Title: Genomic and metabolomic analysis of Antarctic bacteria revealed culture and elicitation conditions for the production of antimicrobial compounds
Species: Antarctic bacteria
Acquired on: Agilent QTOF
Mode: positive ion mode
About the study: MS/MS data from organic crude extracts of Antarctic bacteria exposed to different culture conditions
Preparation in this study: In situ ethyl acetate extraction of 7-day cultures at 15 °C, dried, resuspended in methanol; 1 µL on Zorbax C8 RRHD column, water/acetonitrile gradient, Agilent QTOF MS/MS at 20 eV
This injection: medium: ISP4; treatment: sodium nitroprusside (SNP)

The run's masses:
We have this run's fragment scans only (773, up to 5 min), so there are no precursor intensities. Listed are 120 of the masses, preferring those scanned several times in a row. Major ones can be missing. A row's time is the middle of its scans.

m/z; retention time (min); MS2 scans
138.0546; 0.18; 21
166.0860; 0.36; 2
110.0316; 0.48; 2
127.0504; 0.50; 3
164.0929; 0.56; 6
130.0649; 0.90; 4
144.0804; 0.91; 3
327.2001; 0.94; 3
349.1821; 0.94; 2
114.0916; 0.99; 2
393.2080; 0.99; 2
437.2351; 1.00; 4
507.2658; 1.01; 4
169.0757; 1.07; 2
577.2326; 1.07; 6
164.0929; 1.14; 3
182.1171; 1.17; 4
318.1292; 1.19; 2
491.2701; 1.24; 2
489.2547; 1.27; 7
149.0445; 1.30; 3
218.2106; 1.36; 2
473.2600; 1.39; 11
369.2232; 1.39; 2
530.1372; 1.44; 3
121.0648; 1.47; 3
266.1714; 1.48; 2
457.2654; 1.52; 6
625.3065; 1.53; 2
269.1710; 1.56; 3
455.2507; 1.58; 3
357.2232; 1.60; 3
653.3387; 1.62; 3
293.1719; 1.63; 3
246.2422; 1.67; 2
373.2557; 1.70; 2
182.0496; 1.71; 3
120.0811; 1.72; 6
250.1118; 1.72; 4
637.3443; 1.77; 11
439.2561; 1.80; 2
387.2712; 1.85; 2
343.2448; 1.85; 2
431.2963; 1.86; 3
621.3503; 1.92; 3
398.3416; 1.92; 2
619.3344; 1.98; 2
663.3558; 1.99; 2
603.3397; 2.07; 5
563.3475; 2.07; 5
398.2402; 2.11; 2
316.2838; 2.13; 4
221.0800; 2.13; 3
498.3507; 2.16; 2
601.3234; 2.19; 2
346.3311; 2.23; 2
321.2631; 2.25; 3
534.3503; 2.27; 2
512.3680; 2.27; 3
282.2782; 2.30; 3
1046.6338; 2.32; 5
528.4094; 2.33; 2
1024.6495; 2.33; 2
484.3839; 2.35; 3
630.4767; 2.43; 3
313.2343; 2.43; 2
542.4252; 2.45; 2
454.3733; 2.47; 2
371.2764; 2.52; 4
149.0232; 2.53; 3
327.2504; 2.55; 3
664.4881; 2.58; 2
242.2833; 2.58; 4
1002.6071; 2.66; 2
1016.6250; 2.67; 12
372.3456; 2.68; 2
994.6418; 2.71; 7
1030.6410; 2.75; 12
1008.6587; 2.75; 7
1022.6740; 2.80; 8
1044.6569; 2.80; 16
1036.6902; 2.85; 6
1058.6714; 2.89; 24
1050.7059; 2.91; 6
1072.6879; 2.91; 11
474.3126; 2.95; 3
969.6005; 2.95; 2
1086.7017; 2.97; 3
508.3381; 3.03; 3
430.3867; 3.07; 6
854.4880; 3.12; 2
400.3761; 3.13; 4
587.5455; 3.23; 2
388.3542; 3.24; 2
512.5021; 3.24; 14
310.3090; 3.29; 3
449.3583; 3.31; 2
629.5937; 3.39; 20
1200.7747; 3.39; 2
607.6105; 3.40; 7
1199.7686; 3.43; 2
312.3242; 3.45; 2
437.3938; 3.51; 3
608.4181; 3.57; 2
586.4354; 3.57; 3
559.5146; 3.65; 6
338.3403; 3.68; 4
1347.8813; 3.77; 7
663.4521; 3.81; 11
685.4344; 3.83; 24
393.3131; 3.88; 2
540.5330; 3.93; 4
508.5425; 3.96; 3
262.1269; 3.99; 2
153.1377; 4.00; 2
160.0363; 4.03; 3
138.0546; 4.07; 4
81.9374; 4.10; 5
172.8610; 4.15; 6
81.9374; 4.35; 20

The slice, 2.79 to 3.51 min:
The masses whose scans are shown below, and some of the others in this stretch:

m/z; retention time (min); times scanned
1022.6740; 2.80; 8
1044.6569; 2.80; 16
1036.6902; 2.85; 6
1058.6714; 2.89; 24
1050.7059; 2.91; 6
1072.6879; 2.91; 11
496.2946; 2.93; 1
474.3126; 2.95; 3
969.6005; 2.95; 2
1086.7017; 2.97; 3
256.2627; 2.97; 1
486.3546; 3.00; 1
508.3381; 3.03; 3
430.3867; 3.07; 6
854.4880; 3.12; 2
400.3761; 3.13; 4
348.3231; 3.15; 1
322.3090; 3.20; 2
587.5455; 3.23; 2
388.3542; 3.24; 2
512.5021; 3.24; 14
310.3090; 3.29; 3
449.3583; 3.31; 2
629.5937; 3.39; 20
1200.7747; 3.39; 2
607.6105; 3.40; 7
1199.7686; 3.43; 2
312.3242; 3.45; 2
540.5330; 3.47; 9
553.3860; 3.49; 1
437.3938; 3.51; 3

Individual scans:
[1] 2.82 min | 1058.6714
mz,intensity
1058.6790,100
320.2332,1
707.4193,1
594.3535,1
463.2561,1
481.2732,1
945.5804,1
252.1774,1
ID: Ion C53H93N7NaO13+, likely [M+Na]+ of C53H93N7O13; structure open. (p = 0.79).
Ranked candidates for C53H93N7O13 [M+Na]+:
  9% CCCCCCCCCCCCC1CC(=O)NC(CCC(=O)O)C(=O)NC(CC(C)C)C(=O)NC(CC(C)C)C(=O)NC(C(C)C)C(=O)NC(CC(=O)O)C(=O)NC(CC(C)C)C(=O)NC(CC(C)C)C(=O)O1
  3% Surfactin C, CC(C)CCCCCCCCCC1CC(O)=NC(CCC(=O)O)C(O)=NC(CC(C)C)C(O)=NC(CC(C)C)C(O)=NC(C(C)C)C(O)=NC(CC(=O)O)C(O)=NC(CC(C)C)C(O)=NC(CC(C)C)C(=O)O1
  88% none of these

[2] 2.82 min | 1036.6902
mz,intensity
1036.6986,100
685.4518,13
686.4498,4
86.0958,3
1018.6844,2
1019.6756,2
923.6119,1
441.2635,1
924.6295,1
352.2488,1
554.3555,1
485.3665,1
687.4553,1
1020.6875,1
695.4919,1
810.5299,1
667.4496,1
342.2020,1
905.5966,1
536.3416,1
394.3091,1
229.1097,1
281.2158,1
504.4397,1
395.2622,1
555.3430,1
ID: Comes out with scan 1, and the two masses fit one molecule, C53H93N7O13, as [M+Na]+ there and [M+H]+ here. [M+H]+ of C53H93N7O13; a weak lead is Surfactin C, CC(C)CCCCCCCCCC1CC(O)=NC(CCC(=O)O)C(O)=NC(CC(C)C)C(O)=NC(CC(C)C)C(O)=NC(C(C)C)C(O)=NC(CC(=O)O)C(O)=NC(CC(C)C)C(O)=NC(CC(C)C)C(=O)O1 or something close to it. (p = 0.63).
Annotated peaks:
  m/z 86.0958 C5H12N+
  m/z 1018.6844 C53H92N7O12+
  m/z 1036.6986 precursor
Ranked candidates for C53H93N7O13 [M+H]+:
  24% Surfactin C, CC(C)CCCCCCCCCC1CC(O)=NC(CCC(=O)O)C(O)=NC(CC(C)C)C(O)=NC(CC(C)C)C(O)=NC(C(C)C)C(O)=NC(CC(=O)O)C(O)=NC(CC(C)C)C(O)=NC(CC(C)C)C(=O)O1
  76% none of these

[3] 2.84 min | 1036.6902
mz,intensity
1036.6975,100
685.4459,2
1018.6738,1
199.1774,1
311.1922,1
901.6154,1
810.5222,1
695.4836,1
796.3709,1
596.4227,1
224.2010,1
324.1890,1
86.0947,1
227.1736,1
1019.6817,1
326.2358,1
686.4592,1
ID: Appears at about the same time as scan 1, and the two masses fit one molecule, C53H93N7O13, as [M+Na]+ there and [M+H]+ here. That would make the ion C53H94N7O13+.
Annotated peaks:
  m/z 86.0947 C5H12N+
  m/z 224.2010 C14H26NO+
  m/z 227.1736 C12H23N2O2+
  m/z 311.1922 C11H27N4O6+
  m/z 1018.6738 C53H92N7O12+
  m/z 1036.6975 precursor

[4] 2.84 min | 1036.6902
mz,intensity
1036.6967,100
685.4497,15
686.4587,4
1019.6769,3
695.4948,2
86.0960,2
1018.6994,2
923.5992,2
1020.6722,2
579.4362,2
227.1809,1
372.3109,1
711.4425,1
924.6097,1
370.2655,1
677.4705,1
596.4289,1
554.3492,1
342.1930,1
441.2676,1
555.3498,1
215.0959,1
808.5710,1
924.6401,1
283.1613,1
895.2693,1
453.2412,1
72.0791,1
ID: Appears at about the same time as scan 1, and together they fit one molecule, C53H93N7O13, as [M+Na]+ there and [M+H]+ here. So this ion is probably C53H94N7O13+.
Annotated peaks:
  m/z 72.0791 C4H10N+
  m/z 86.0960 C5H12N+
  m/z 227.1809 C17H23+
  m/z 283.1613 C9H23N4O6+
  m/z 1036.6967 precursor

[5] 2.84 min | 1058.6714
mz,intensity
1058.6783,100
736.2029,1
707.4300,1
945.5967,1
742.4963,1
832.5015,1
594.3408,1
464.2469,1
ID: Appears at about the same time as scan 2, and the two masses fit one molecule, C53H93N7O13, as [M+H]+ there and [M+Na]+ here. That would make the ion C53H93N7NaO13+.

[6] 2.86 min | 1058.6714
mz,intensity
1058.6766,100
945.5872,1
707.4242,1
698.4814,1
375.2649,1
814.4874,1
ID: Appears at about the same time as scan 2, and together they fit one molecule, C53H93N7O13, as [M+H]+ there and [M+Na]+ here. The ion is then C53H93N7NaO13+.

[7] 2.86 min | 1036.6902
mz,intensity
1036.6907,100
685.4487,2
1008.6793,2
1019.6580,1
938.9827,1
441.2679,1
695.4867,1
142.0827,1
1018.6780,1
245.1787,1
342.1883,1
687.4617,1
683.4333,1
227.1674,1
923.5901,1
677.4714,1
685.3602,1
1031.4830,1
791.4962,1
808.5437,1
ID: Comes out with scan 1, and the two masses fit one molecule, C53H93N7O13, as [M+Na]+ there and [M+H]+ here. So this ion is probably C53H94N7O13+.
Annotated peaks:
  m/z 685.3602 C32H53N4O12+
  m/z 1018.6780 C53H92N7O12+
  m/z 1019.6580 C53H91N6O13+
  m/z 1036.6907 precursor

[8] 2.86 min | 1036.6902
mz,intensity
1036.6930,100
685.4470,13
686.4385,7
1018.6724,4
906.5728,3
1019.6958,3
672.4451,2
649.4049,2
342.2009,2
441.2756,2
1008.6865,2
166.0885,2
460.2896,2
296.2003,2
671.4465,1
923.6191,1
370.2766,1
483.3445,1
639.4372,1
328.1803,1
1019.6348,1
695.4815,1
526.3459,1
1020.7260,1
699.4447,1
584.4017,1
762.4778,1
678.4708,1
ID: Appears at about the same time as scan 1, and together they fit one molecule, C53H93N7O13, as [M+Na]+ there and [M+H]+ here. [M+H]+ of C53H93N7O13; a weak lead is [Ile7]-surfactin, CCC(C)C1NC(=O)C(CC(C)C)NC(=O)C(CC(=O)O)NC(=O)C(C(C)C)NC(=O)C(CC(C)C)NC(=O)C(CC(C)C)NC(=O)C(CCC(=O)O)NC(=O)CC(CCCCCCCCCC(C)C)OC1=O or something close to it. (p = 0.52).
Annotated peaks:
  m/z 1018.6724 C53H92N7O12+
  m/z 1036.6930 precursor

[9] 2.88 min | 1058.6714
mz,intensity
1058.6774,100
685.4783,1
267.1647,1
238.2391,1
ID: Comes out with scan 2, and together they fit one molecule, C53H93N7O13, as [M+H]+ there and [M+Na]+ here. Without that clue: [M+Na]+ of C53H93N7O13; a weak lead is COC(=O)CC1NC(=O)C(C(C)C)NC(=O)C(CC(C)C)NC(=O)C(CC(C)C)NC(=O)C(CCC(=O)O)NC(=O)CC(CCCCCCCCC(C)C)OC(=O)C(CC(C)C)NC(=O)C(CC(C)C)NC1=O or something close to it. (p = 0.51) Likely class: Peptidomimetics.

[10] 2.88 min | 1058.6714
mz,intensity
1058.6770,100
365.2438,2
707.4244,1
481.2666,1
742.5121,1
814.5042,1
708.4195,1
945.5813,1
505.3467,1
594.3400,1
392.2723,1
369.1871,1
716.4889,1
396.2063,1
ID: Comes out with scan 2, and together they fit one molecule, C53H93N7O13, as [M+H]+ there and [M+Na]+ here. So this ion is probably C53H93N7NaO13+.
Ranked candidates for C53H93N7O13 [M+Na]+:
  26% Surfactin C, CC(C)CCCCCCCCCC1CC(O)=NC(CCC(=O)O)C(O)=NC(CC(C)C)C(O)=NC(CC(C)C)C(O)=NC(C(C)C)C(O)=NC(CC(=O)O)C(O)=NC(CC(C)C)C(O)=NC(CC(C)C)C(=O)O1
  5% CC(C)CCCCCCCCCCC1OC(=O)C(CC(C)C)NC(=O)C(CC(C)C)NC(=O)C(CC(=O)O)NC(=O)C(C(C)C)NC(=O)C(CC(C)C)NC(=O)C(CC(C)C)NC(=O)C(CCC(=O)O)NC1=O
  4% CCC(C)CCCCCCCCC1CC(O)=NC(CCC(=O)O)C(O)=NC(CC(C)C)C(O)=NC(CC(C)C)C(O)=NC(C(C)C)C(O)=NC(CC(=O)O)C(O)=NC(CC(C)C)C(O)=NC(CC(C)C)C(=O)O1
  65% none of these

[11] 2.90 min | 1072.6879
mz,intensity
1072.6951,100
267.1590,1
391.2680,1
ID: Likely Surfactin D, CC(C)CCCCCCCCCCC1CC(=O)NC(CCC(=O)O)C(=O)NC(CC(C)C)C(=O)NC(CC(C)C)C(=O)NC(C(C)C)C(=O)NC(CC(=O)O)C(=O)NC(CC(C)C)C(=O)NC(CC(C)C)C(=O)O1 or a close isomer (C54H95N7O13, [M+Na]+). A better scan would help confirm this. (p = 0.76).
Ranked candidates for C54H95N7O13 [M+Na]+:
  29% Surfactin D, CC(C)CCCCCCCCCCC1CC(=O)NC(CCC(=O)O)C(=O)NC(CC(C)C)C(=O)NC(CC(C)C)C(=O)NC(C(C)C)C(=O)NC(CC(=O)O)C(=O)NC(CC(C)C)C(=O)NC(CC(C)C)C(=O)O1
  4% CCCC1NC(=O)C(CCC(=O)O)NC(=O)CC(CCCCCCCCCCCC(C)C)OC(=O)C(C(C)C)NC(=O)C(CC(C)C)NC(=O)C(CC(=O)O)NC(=O)C(CC(C)C)NC(=O)C(CC(C)C)NC1=O
  4% CCCCCCCCCCCCCC1CC(=O)NC(CCC(=O)O)C(=O)NC(CC(C)C)C(=O)NC(CC(C)C)C(=O)NC(CC(C)C)C(=O)NC(CC(=O)O)C(=O)NC(CC(C)C)C(=O)NC(C(C)C)C(=O)O1
  63% none of these

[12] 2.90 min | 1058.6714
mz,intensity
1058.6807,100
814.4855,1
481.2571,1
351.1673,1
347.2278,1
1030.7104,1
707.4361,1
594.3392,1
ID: Elutes with scan 2, and the two masses fit one molecule, C53H93N7O13, as [M+H]+ there and [M+Na]+ here. That would make the ion C53H93N7NaO13+.
Ranked candidates for C53H93N7O13 [M+Na]+:
  5% Pumilacidin B, CC(C)CCCCCCCCCC1CC(=O)NC(CCC(=O)O)C(=O)NC(CC(C)C)C(=O)NC(CC(C)C)C(=O)NC(CC(C)C)C(=O)NC(CC(=O)O)C(=O)NC(CC(C)C)C(=O)NC(C(C)C)C(=O)O1
  4% Anteiso-C15 Ile2,7 surfactin, CCC(C)CCCCCCCCC1CC(=O)NC(CCC(=O)O)C(=O)NC(C(C)CC)C(=O)NC(CC(C)C)C(=O)NC(C(C)C)C(=O)NC(CC(=O)O)C(=O)NC(CC(C)C)C(=O)NC(C(C)CC)C(=O)O1
  4% Surfactin C, CC(C)CCCCCCCCCC1CC(O)=NC(CCC(=O)O)C(O)=NC(CC(C)C)C(O)=NC(CC(C)C)C(O)=NC(C(C)C)C(O)=NC(CC(=O)O)C(O)=NC(CC(C)C)C(O)=NC(CC(C)C)C(=O)O1
  87% none of these

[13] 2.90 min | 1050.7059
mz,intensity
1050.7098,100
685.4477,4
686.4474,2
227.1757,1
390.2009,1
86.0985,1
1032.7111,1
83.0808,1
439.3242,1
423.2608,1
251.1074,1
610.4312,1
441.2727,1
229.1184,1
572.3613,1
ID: Comes out with scan 11, and the two masses fit one molecule, C54H95N7O13, as [M+Na]+ there and [M+H]+ here. The ion is then C54H96N7O13+.
Annotated peaks:
  m/z 227.1757 C12H23N2O2+
  m/z 1050.7098 precursor
Ranked candidates for C54H95N7O13 [M+H]+:
  13% Surfactin D, CC(C)CCCCCCCCCCC1CC(=O)NC(CCC(=O)O)C(=O)NC(CC(C)C)C(=O)NC(CC(C)C)C(=O)NC(C(C)C)C(=O)NC(CC(=O)O)C(=O)NC(CC(C)C)C(=O)NC(CC(C)C)C(=O)O1
  12% CCCCCCCCCCCCCC1CC(=O)NC(CCC(=O)O)C(=O)NC(CC(C)C)C(=O)NC(CC(C)C)C(=O)NC(CC(C)C)C(=O)NC(CC(=O)O)C(=O)NC(CC(C)C)C(=O)NC(C(C)C)C(=O)O1
  75% none of these

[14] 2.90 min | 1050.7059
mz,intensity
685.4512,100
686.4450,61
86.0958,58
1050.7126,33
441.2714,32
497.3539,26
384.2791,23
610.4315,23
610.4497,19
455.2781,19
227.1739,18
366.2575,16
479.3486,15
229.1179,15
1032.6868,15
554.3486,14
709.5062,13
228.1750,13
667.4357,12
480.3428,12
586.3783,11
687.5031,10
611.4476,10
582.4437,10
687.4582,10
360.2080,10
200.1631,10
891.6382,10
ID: Comes out with scan 11, and the two masses fit one molecule, C54H95N7O13, as [M+Na]+ there and [M+H]+ here. So this ion is probably C54H96N7O13+.
Annotated peaks:
  m/z 86.0958 C5H12N+
  m/z 227.1739 C12H23N2O2+
  m/z 228.1750 C16H22N+
  m/z 384.2791 C15H38N5O6+
  m/z 1032.6868 C54H94N7O12+
  m/z 1050.7126 precursor
Ranked candidates for C54H95N7O13 [M+H]+:
  20% Surfactin D, CC(C)CCCCCCCCCCC1CC(=O)NC(CCC(=O)O)C(=O)NC(CC(C)C)C(=O)NC(CC(C)C)C(=O)NC(C(C)C)C(=O)NC(CC(=O)O)C(=O)NC(CC(C)C)C(=O)NC(CC(C)C)C(=O)O1
  5% CCCCCCCCCCCCCC1CC(=O)NC(CCC(=O)O)C(=O)NC(CC(C)C)C(=O)NC(CC(C)C)C(=O)NC(CC(C)C)C(=O)NC(CC(=O)O)C(=O)NC(CC(C)C)C(=O)NC(C(C)C)C(=O)O1
  75% none of these

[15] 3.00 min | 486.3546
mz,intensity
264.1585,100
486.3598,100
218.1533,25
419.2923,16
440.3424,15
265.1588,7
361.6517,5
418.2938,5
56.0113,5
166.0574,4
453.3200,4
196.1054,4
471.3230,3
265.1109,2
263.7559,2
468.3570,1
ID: Ion formula probably C30H48NO4+. A better scan would help confirm this. (p = 0.73).
Annotated peaks:
  m/z 56.0113 C2H2NO+
  m/z 218.1533 C14H20NO+
  m/z 264.1585 C15H22NO3+
  m/z 265.1588 C19H21O+
  m/z 418.2938 C25H40NO4+
  m/z 419.2923 C29H39O2+
  m/z 486.3598 precursor

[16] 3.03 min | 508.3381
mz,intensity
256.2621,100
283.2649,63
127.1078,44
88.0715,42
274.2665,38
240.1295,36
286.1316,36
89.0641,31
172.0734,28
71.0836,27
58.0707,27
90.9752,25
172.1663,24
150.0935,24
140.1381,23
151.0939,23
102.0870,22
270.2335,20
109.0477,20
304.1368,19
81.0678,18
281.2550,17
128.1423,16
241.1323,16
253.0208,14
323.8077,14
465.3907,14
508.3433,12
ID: Ion formula probably C30H47NNaO4+. This ion alone may not settle the call. Much of the strong signal is not assigned to this ion.

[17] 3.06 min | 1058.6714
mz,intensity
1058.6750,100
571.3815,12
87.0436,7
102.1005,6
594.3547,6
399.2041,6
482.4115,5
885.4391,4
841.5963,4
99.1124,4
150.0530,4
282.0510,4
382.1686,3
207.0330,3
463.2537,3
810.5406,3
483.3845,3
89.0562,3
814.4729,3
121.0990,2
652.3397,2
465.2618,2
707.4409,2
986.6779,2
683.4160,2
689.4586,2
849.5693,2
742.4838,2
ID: This mass peaks at the same time as that of scan 2, and the two masses fit one molecule, C53H93N7O13, as [M+H]+ there and [M+Na]+ here. That would make the ion C53H93N7NaO13+.
Annotated peaks:
  m/z 87.0436 C4H7O2+
  m/z 1058.6750 precursor

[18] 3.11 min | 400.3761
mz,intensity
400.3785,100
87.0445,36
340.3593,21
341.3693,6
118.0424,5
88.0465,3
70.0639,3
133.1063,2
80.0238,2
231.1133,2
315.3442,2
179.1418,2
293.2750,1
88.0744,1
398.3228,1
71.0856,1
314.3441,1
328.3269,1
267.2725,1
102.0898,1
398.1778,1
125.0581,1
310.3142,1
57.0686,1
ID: Composition C24H50NO3+; not identified further. (p = 0.97).
Annotated peaks:
  m/z 70.0639 C4H8N+
  m/z 87.0445 C4H7O2+
  m/z 179.1418 C12H19O+
  m/z 340.3593 C22H46NO+
  m/z 400.3785 precursor
Ranked candidates for C24H49NO3 [M+H]+:
  45% 2-[2-hydroxyethyl(octadecyl)amino]ethyl acetate, CCCCCCCCCCCCCCCCCCN(CCO)CCOC(C)=O
  55% none of these

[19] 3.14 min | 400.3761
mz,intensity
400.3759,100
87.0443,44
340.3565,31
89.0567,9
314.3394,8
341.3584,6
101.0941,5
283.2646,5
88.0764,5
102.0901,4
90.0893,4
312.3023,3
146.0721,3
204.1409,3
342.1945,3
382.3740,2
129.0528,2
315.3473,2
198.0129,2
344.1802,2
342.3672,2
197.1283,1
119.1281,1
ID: Composition C24H50NO3+; not identified further. A better scan would help confirm this. (p = 0.95).
Annotated peaks:
  m/z 87.0443 C4H7O2+
  m/z 88.0764 C4H10NO+
  m/z 101.0941 C6H13O+
  m/z 102.0901 C5H12NO+
  m/z 129.0528 C6H9O3+
  m/z 283.2646 C18H35O2+
  m/z 314.3394 C20H44NO+
  m/z 340.3565 C22H46NO+
  m/z 400.3759 precursor
Ranked candidates for C24H49NO3 [M+H]+:
  36% 2-[2-hydroxyethyl(octadecyl)amino]ethyl acetate, CCCCCCCCCCCCCCCCCCN(CCO)CCOC(C)=O
  64% none of these

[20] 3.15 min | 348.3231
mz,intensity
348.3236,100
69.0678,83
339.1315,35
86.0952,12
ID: Composition C21H43NNaO+; not identified further. This ion alone may not settle the call. Much of the strong signal is not assigned to this ion.

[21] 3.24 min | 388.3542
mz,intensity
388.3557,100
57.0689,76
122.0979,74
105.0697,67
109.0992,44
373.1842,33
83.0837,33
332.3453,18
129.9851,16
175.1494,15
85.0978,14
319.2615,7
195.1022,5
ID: Composition C26H46NO+; not identified further. (p = 0.93).
Annotated peaks:
  m/z 57.0689 C4H9+
  m/z 83.0837 C6H11+
  m/z 105.0697 C8H9+
  m/z 109.0992 C8H13+
  m/z 388.3557 precursor

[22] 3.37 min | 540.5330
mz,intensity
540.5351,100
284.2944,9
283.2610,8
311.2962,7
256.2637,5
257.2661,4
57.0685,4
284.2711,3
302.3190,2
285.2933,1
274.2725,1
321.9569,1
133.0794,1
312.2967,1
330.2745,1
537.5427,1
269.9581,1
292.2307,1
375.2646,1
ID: Composition C34H70NO3+; not identified further. (p = 0.99).
Annotated peaks:
  m/z 57.0685 C4H9+
  m/z 256.2637 C16H34NO+
  m/z 274.2725 C16H36NO2+
  m/z 283.2610 C18H35O2+
  m/z 284.2944 C18H38NO+
  m/z 311.2962 C20H39O2+
  m/z 540.5351 precursor

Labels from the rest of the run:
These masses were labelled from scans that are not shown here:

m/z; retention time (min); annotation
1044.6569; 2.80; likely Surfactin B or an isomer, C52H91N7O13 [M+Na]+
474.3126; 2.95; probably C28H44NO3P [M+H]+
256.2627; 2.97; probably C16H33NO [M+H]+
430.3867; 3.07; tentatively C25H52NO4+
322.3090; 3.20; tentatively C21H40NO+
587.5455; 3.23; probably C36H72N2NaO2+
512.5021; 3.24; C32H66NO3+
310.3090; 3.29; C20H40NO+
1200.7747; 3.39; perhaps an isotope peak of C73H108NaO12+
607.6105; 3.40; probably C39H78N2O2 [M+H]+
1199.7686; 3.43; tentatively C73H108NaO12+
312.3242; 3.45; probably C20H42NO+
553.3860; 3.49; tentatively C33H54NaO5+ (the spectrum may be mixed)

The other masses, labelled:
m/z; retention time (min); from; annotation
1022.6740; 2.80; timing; probably [M+H]+ of the molecule that gives 1044.6569 (likely Surfactin B or an isomer)
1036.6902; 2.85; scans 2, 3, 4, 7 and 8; tentatively Surfactin C or an isomer, C53H93N7O13 [M+H]+
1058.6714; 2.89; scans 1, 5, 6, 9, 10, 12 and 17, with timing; tentatively COC(=O)CC1NC(=O)C(C(C)C)NC(=O)C(CC(C)C)NC(=O)C(CC(C)C)NC(=O)C(CCC(=O)O)NC(=O)CC(CCCCCCCCC(C)C)OC(=O)C(CC(C)C)NC(=O)C(CC(C)C)NC1=O or an isomer, C53H93N7O13 [M+Na]+, though it may just be [M+Na]+ of the molecule that gives 1036.6902 (tentatively Surfactin C or an isomer)
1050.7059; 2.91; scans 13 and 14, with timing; probably [M+H]+ of the molecule that gives 1072.6879 (likely Surfactin D or an isomer)
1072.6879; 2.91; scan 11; likely Surfactin D or an isomer, C54H95N7O13 [M+Na]+
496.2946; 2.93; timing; probably [M+Na]+ of the molecule that gives 474.3126 (C28H44NO3P)
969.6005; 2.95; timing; probably [2M+Na]+ of the molecule that gives 474.3126 (C28H44NO3P)
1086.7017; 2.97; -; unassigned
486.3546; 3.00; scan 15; tentatively C30H48NO4+
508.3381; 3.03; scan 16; tentatively C30H47NNaO4+ (the spectrum may be mixed)
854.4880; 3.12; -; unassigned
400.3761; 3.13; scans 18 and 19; C24H50NO3+
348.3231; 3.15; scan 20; probably C21H43NNaO+ (the spectrum may be mixed)
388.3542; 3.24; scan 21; C26H46NO+
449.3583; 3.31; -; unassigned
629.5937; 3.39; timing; probably [M+Na]+ of the molecule that gives 607.6105 (C39H78N2O2)
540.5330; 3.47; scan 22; C34H70NO3+
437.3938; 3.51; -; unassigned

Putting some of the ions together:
- At 2.80 min, 2 masses probably come from one molecule, likely Surfactin B or an isomer (C52H91N7O13): 1044.6569 [M+Na]+ and 1022.6740 [M+H]+.
- At 2.91 min, 2 masses probably come from one molecule, likely Surfactin D or an isomer (C54H95N7O13): 1072.6879 [M+Na]+ and 1050.7059 [M+H]+.
- At 2.95 min, 3 masses probably come from one molecule, C28H44NO3P: 474.3126 [M+H]+, 496.2946 [M+Na]+ and 969.6005 [2M+Na]+.
- At 3.40 min, 2 masses probably come from one molecule, C39H78N2O2: 607.6105 [M+H]+ and 629.5937 [M+Na]+.